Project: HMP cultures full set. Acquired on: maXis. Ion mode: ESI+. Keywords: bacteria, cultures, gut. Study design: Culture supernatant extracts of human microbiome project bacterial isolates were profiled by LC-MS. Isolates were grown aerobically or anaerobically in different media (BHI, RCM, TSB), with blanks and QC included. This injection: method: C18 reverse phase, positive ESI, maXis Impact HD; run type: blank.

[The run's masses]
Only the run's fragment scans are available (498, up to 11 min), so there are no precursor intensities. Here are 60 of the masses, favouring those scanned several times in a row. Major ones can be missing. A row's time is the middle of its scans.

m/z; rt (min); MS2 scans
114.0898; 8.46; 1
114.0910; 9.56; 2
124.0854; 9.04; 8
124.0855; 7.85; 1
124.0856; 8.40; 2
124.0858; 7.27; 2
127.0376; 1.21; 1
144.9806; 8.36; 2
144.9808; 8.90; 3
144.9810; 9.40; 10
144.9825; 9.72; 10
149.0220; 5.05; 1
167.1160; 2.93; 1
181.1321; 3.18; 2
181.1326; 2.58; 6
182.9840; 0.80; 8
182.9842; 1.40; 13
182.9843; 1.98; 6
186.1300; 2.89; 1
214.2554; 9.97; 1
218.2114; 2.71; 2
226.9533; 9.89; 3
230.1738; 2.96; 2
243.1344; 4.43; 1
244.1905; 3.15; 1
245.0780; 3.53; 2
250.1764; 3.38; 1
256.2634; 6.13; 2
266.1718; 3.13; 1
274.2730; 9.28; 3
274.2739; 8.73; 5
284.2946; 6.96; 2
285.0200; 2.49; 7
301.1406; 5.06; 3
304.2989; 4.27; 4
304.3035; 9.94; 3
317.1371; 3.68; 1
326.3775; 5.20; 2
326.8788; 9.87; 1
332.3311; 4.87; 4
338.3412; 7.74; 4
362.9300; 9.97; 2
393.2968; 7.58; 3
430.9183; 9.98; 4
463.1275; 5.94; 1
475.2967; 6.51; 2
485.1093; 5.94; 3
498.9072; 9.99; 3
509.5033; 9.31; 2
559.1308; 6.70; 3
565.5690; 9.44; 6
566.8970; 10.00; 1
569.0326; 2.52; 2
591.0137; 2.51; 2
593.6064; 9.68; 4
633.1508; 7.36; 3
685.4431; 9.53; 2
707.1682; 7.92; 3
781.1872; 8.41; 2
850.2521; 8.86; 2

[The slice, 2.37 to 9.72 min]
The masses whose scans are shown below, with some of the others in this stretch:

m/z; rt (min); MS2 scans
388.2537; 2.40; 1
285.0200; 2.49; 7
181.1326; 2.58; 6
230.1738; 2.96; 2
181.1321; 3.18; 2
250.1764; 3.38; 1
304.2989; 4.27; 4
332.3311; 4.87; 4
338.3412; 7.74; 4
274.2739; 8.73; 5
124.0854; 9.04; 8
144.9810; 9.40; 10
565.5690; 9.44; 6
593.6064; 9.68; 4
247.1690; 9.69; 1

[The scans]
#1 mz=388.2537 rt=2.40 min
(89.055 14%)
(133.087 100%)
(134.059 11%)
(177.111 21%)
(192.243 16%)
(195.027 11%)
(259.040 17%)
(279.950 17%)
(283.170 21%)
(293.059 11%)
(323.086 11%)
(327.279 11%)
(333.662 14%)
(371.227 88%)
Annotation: Best ion formula, uncertain: C16H38NO9+. Confidence 0.74.
Annotated peaks: 177.111 = C8H17O4+; 371.227 = C16H35O9+ (NH3 lost)

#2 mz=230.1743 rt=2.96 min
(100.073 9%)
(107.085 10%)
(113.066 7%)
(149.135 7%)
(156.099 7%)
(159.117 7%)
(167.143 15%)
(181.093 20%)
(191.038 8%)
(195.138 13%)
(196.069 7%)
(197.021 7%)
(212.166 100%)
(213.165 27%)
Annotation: The ion is C12H24NO3+.

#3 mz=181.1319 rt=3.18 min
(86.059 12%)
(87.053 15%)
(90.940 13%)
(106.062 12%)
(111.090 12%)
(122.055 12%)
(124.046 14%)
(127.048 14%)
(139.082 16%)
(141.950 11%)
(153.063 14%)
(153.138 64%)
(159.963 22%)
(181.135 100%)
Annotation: Losses from the precursor: CO to 153.138. Small ions: 86.059 C4H8NO+.

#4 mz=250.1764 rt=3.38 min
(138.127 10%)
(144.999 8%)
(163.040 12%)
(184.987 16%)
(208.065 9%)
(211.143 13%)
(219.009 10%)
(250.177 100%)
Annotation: The ion is C13H25NNaO2+. This ion alone may not settle the call.

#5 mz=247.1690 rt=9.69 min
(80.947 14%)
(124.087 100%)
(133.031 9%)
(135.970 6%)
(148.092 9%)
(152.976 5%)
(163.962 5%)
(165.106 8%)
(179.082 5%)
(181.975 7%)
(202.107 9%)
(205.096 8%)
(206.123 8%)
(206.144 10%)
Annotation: Best ion formula, uncertain: C12H19N6+. Confidence 0.88.
Annotated peaks: 124.087 = C6H10N3+ (C6H9N3 lost); 202.107 = C10H12N5+ (C2H7N lost)

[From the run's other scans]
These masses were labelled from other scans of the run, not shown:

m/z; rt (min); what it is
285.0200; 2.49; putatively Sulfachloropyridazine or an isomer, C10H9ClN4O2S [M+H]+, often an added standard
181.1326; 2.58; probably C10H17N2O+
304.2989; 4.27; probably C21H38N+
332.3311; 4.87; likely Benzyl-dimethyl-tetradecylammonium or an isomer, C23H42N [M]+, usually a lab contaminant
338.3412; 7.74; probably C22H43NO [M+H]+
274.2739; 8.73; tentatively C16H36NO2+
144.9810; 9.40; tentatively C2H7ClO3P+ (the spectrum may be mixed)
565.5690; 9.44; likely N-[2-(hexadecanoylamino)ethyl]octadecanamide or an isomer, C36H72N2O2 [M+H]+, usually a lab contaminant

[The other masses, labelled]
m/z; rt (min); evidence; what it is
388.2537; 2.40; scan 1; tentatively C16H38NO9+
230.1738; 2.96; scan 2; probably C12H24NO3+
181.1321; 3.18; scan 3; unlabelled
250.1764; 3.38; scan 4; probably C13H25NNaO2+
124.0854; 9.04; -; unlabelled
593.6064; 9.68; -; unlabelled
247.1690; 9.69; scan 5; tentatively C12H19N6+